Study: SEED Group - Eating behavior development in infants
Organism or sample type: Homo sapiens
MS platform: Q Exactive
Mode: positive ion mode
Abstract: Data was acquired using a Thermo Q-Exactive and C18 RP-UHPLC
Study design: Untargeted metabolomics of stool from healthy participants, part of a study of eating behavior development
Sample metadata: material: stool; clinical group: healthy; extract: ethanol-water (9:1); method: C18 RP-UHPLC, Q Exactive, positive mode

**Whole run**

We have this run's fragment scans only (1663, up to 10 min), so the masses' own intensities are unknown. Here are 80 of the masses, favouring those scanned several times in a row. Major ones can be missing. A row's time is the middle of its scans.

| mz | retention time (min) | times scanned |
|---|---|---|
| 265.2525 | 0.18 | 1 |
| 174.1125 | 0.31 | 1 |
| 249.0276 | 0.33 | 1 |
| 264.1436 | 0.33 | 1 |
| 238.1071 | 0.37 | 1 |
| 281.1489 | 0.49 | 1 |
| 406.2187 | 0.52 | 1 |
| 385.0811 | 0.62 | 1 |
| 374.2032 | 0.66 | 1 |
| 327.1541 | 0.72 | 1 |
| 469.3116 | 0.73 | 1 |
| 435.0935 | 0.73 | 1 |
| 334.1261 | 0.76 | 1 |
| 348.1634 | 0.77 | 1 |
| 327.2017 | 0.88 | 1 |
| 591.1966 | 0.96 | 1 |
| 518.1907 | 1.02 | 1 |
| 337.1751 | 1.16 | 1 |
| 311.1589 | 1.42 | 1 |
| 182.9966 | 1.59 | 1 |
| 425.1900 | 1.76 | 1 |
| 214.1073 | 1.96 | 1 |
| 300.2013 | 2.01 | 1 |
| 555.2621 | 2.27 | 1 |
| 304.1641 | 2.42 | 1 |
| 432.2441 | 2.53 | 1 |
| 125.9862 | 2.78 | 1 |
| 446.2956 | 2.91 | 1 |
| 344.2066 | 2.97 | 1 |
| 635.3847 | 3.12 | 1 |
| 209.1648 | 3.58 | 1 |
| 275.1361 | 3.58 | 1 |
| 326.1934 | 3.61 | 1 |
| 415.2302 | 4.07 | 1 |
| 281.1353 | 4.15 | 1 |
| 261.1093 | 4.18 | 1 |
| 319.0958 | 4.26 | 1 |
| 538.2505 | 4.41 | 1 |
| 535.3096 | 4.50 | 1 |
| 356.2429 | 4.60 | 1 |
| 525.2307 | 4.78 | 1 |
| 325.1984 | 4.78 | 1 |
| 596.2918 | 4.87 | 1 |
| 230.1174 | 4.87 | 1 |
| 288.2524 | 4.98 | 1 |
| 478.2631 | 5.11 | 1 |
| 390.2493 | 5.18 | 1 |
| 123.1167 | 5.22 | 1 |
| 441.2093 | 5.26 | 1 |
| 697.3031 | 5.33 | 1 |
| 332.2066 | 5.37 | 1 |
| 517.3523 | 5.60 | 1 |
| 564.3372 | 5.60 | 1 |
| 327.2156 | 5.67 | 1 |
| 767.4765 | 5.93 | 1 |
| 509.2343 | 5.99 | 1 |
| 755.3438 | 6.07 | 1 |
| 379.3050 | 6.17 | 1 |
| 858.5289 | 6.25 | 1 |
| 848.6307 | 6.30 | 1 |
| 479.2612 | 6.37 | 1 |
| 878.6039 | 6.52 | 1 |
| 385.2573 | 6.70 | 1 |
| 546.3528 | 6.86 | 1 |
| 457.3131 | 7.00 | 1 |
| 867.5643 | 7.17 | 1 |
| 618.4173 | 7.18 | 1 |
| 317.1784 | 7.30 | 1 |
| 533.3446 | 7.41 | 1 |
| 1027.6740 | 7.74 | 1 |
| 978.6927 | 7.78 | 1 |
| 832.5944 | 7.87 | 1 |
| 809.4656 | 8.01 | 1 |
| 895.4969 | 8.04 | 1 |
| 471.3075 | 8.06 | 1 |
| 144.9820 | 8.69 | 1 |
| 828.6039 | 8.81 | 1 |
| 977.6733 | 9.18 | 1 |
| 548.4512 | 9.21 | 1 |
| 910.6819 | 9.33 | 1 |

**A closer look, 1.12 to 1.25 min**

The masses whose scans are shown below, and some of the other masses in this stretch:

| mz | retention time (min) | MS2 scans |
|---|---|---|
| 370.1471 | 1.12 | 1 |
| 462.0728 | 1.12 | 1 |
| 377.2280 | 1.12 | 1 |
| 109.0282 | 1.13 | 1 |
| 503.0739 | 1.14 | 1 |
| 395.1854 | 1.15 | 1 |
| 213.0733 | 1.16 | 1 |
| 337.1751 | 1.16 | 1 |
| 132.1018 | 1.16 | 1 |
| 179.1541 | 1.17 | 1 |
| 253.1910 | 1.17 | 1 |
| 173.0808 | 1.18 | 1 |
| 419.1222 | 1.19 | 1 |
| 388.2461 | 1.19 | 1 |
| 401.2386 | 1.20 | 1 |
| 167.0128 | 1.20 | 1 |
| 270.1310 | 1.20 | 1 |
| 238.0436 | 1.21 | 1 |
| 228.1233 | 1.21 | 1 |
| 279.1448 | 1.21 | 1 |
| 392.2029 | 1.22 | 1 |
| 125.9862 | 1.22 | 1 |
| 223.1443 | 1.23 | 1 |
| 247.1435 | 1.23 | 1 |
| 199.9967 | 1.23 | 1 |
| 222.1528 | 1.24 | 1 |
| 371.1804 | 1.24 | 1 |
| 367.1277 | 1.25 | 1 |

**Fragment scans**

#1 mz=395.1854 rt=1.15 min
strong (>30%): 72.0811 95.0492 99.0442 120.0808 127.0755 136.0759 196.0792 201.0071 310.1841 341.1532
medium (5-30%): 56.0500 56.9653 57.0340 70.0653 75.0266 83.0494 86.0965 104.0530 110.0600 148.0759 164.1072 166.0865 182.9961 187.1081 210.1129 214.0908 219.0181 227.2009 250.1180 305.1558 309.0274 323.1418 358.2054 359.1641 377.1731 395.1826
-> Mass differences fit 2 H2O to 359.1641, 3 H2O to 341.1532. Low-mass fragments fit 164.1072 C10H14NO+, 136.0759 C8H10NO+, 127.0755 C7H11O2+, 120.0808 C8H10N+, 110.0600 C6H8NO+, 99.0442 C5H7O2+, 95.0492 C6H7O+, 86.0965 C5H12N+, 83.0494 C5H7O+, 72.0811 C4H10N+, 70.0653 C4H8N+, 57.0340 C3H5O+, 56.0500 C3H6N+.

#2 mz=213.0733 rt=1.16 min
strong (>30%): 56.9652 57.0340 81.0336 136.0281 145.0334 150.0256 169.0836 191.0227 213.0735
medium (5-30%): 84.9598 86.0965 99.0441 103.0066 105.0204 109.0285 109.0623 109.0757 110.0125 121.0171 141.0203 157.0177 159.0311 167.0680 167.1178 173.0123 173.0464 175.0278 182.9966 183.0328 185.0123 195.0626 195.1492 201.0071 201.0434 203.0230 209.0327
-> Mass differences fit H2O to 195.0626, CO2 to 169.0836, CH2O2 to 167.0680. Low-mass fragments fit 109.0757 C6H9N2+, 99.0441 C5H7O2+, 57.0340 C3H5O+.

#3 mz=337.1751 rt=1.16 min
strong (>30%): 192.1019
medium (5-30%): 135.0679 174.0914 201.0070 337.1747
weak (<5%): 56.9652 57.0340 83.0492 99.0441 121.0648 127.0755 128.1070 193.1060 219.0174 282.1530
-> C17H25N2O5+; most likely C17H24N2O5 as [M+H]+. No structure assigned.
Assigned peaks:
135.0679 C8H9NO+•
174.0914 C11H12NO+ (loss of C6H13NO4)
192.1019 C11H14NO2+ (loss of C6H11NO3)
337.1747 C17H25N2O5+ (precursor)

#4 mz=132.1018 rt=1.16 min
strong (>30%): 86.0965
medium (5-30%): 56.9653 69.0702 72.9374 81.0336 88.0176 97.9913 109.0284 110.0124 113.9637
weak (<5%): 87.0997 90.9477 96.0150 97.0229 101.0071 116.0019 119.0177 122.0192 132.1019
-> C6H14NO2+; most likely C6H13NO2 as [M+H]+. No structure assigned.
Assigned peaks:
69.0702 C5H9+ (loss of CH5NO2)
86.0965 C5H12N+ (loss of CH2O2)
132.1019 C6H14NO2+ (precursor)
Structure candidates for C6H13NO2 [M+H]+, most likely first:
Leucine, CC(C)CC(N)C(=O)O, p=14%
Isoleucine, CCC(C)C(N)C(=O)O, p=4%
Norleucine, CCCCC(N)C(=O)O, p=4%
not listed, p=78%

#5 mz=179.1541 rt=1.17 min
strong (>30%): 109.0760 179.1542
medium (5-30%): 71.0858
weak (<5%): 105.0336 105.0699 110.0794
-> The ion is C11H19N2+.
Assigned peaks:
71.0858 C5H11+ (loss of C6H8N2)
109.0760 C6H9N2+ (loss of C5H10)
179.1542 C11H19N2+ (precursor)

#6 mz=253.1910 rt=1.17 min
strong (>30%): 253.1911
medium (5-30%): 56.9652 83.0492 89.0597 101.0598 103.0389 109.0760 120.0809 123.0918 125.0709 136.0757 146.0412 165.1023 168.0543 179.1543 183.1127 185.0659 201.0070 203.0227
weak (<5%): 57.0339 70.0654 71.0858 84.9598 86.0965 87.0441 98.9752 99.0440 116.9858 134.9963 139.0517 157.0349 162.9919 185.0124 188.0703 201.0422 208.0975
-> Ion formula probably C14H25N2O2+. This spectrum alone may not be enough to confirm it.
Assigned peaks:
57.0339 C3H5O+ (loss of C11H20N2O)
70.0654 C4H8N+ (loss of C10H17NO2)
71.0858 C5H11+ (loss of C9H14N2O2)
83.0492 C5H7O+ (loss of C9H18N2O)
86.0965 C5H12N+ (loss of C9H13NO2)
87.0441 C4H7O2+ (loss of C10H18N2)
99.0440 C5H7O2+ (loss of C9H18N2)
101.0598 C5H9O2+ (loss of C9H16N2)
109.0760 C6H9N2+ (loss of C8H16O2)
120.0809 C8H10N+ (loss of C6H15NO2)
123.0918 C7H11N2+ (loss of C7H14O2)
125.0709 C6H9N2O+ (loss of C8H16O)
136.0757 C8H10NO+ (loss of C6H15NO)
165.1023 C9H13N2O+ (loss of C5H12O)
179.1543 C11H19N2+ (loss of C3H6O2)
183.1127 C9H15N2O2+ (loss of C5H10)
253.1911 C14H25N2O2+ (precursor)

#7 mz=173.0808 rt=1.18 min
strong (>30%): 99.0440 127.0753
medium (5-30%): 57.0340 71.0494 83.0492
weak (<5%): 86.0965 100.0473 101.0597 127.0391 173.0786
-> Ion formula probably C8H13O4+. This spectrum alone may not be enough to confirm it.
Assigned peaks:
57.0340 C3H5O+ (loss of C5H8O3)
71.0494 C4H7O+ (loss of C4H6O3)
83.0492 C5H7O+ (loss of C3H6O3)
99.0440 C5H7O2+ (loss of C3H6O2)
127.0753 C7H11O2+ (loss of CH2O2)

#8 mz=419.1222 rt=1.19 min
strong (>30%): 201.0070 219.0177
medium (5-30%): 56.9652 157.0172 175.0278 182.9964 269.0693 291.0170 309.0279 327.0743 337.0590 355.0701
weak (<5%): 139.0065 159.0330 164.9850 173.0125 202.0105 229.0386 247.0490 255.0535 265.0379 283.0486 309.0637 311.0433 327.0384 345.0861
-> Formula candidates: C15H23N4O8S+, score 0.11.

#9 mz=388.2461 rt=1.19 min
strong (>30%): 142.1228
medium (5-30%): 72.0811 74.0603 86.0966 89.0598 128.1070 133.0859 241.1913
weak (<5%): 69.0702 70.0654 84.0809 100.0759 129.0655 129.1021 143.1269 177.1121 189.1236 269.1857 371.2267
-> Low-mass fragments fit 142.1228 C8H16NO+, 128.1070 C7H14NO+, 89.0598 C4H9O2+, 86.0966 C5H12N+, 74.0603 C3H8NO+, 72.0811 C4H10N+.

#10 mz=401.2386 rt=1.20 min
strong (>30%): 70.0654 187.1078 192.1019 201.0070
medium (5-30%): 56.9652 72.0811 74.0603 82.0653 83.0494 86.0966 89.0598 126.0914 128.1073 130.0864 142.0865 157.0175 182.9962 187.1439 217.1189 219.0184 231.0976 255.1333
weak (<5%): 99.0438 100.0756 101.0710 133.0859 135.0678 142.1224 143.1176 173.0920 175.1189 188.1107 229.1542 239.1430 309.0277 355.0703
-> C18H33N4O6+; most likely C18H32N4O6 as [M+H]+. No structure assigned.
Assigned peaks:
70.0654 C4H8N+
72.0811 C4H10N+
74.0603 C3H8NO+
82.0653 C5H8N+
83.0494 C5H7O+
86.0966 C5H12N+
89.0598 C4H9O2+
100.0756 C5H10NO+
101.0710 C4H9N2O+
126.0914 C7H12NO+
128.1073 C7H14NO+
130.0864 C6H12NO2+
142.0865 C7H12NO2+
142.1224 C8H16NO+
187.1078 C8H15N2O3+
187.1439 C9H19N2O2+
192.1019 C11H14NO2+
217.1189 C9H17N2O4+ (loss of C9H16N2O2)
229.1542 C11H21N2O3+ (loss of C7H12N2O3)
231.0976 C9H15N2O5+ (loss of C9H18N2O)
255.1333 C12H19N2O4+ (loss of C6H14N2O2)

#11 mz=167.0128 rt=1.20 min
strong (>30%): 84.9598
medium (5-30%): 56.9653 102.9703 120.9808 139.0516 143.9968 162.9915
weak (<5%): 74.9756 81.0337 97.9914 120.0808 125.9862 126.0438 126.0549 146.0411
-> Likely calcium adduct ion: CaC5H7N2O2+.

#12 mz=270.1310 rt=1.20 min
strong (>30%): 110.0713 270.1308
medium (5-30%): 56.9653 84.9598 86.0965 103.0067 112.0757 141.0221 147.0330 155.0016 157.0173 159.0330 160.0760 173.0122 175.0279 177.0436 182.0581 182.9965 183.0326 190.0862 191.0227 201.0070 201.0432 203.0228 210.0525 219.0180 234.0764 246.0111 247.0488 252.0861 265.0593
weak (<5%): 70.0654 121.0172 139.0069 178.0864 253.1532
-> Low-mass fragments fit 112.0757 C6H10NO+, 110.0713 C5H8N3+, 86.0965 C5H12N+, 70.0654 C4H8N+.

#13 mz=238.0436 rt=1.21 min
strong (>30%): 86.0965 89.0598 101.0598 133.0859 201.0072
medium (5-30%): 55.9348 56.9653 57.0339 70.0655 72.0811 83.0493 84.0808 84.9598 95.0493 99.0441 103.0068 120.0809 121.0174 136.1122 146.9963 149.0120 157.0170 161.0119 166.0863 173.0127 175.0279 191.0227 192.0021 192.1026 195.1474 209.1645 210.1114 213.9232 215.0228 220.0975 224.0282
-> Mass differences fit C2H6O to 192.0021. Low-mass fragments fit 57.0339 C3H5O+.

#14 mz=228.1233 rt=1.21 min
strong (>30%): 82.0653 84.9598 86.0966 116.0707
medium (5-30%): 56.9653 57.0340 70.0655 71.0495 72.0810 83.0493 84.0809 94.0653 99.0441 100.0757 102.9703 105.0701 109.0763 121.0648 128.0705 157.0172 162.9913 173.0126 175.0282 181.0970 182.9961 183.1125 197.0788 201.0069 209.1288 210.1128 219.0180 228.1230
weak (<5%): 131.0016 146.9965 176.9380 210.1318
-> Ion formula probably C11H18NO4+.
Assigned peaks:
57.0340 C3H5O+ (loss of C8H13NO3)
70.0655 C4H8N+ (loss of C7H10O4)
71.0495 C4H7O+ (loss of C7H11NO3)
72.0810 C4H10N+ (loss of C7H8O4)
82.0653 C5H8N+ (loss of C6H10O4)
83.0493 C5H7O+ (loss of C6H11NO3)
84.0809 C5H10N+ (loss of C6H8O4)
86.0966 C5H12N+ (loss of C6H6O4)
94.0653 C6H8N+ (loss of C5H10O4)
99.0441 C5H7O2+ (loss of C6H11NO2)
100.0757 C5H10NO+ (loss of C6H8O3)
105.0701 C8H9+ (loss of C3H9NO4)
116.0707 C5H10NO2+ (loss of C6H8O2)
121.0648 C8H9O+ (loss of C3H9NO3)
128.0705 C6H10NO2+ (loss of C5H8O2)
210.1128 C11H16NO3+ (loss of H2O)
228.1230 C11H18NO4+ (precursor)

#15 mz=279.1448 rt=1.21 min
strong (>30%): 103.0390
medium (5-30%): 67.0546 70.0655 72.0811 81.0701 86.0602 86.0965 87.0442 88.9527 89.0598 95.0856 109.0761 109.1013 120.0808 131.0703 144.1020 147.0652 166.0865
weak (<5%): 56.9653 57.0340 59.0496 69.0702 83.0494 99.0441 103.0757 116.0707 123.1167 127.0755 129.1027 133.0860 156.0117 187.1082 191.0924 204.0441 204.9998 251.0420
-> Low-mass fragments fit 144.1020 C7H14NO2+, 131.0703 C6H11O3+, 120.0808 C8H10N+, 109.1013 C8H13+, 109.0761 C6H9N2+, 103.0390 C4H7O3+, 95.0856 C7H11+, 89.0598 C4H9O2+, 87.0442 C4H7O2+, 86.0965 C5H12N+, 86.0602 C4H8NO+, 81.0701 C6H9+, 72.0811 C4H10N+, 70.0655 C4H8N+, 67.0546 C5H7+. Formula candidates: C13H19N4O3+, score 0.34.

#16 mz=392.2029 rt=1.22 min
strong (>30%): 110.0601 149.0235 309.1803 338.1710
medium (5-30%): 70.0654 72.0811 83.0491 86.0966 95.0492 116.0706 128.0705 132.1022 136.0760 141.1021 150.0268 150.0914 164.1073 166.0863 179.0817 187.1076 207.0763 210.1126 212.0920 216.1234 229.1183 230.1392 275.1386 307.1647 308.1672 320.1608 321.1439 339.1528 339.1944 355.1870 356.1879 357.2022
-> Mass differences fit 3 H2O to 338.1710. Low-mass fragments fit 164.1073 C10H14NO+, 150.0914 C9H12NO+, 136.0760 C8H10NO+, 132.1022 C6H14NO2+, 128.0705 C6H10NO2+, 116.0706 C5H10NO2+, 110.0601 C6H8NO+, 95.0492 C6H7O+, 86.0966 C5H12N+, 83.0491 C5H7O+, 72.0811 C4H10N+, 70.0654 C4H8N+. Formula candidates: C16H30N3O8+, score 0.42.

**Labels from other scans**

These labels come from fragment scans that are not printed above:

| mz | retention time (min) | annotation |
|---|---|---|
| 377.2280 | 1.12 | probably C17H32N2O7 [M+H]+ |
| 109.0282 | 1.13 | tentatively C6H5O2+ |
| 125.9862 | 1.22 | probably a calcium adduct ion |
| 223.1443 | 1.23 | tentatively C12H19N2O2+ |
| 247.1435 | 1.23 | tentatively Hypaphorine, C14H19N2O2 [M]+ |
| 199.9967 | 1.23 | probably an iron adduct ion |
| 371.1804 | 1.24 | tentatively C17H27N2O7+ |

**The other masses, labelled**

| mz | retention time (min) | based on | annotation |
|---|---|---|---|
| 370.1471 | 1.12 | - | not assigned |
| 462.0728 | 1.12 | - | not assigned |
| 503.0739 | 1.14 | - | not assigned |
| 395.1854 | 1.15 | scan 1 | not assigned |
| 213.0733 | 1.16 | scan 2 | not assigned |
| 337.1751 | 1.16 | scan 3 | probably C17H24N2O5 [M+H]+ |
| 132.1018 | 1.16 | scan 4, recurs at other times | probably C6H13NO2 [M+H]+ (perhaps background, or a peak's tail) |
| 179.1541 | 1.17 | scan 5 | C11H19N2+ |
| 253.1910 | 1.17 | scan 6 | tentatively C14H25N2O2+ |
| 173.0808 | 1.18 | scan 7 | tentatively C8H13O4+ |
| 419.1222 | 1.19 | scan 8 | not assigned |
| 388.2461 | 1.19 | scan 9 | not assigned |
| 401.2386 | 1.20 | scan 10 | probably C18H32N4O6 [M+H]+ |
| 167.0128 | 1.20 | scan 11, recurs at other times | probably a calcium adduct ion (perhaps background, or a peak's tail) |
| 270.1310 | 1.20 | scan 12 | not assigned |
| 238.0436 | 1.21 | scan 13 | not assigned |
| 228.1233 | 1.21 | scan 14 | tentatively C11H18NO4+ |
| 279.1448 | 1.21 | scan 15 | not assigned |
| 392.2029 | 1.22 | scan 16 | not assigned |
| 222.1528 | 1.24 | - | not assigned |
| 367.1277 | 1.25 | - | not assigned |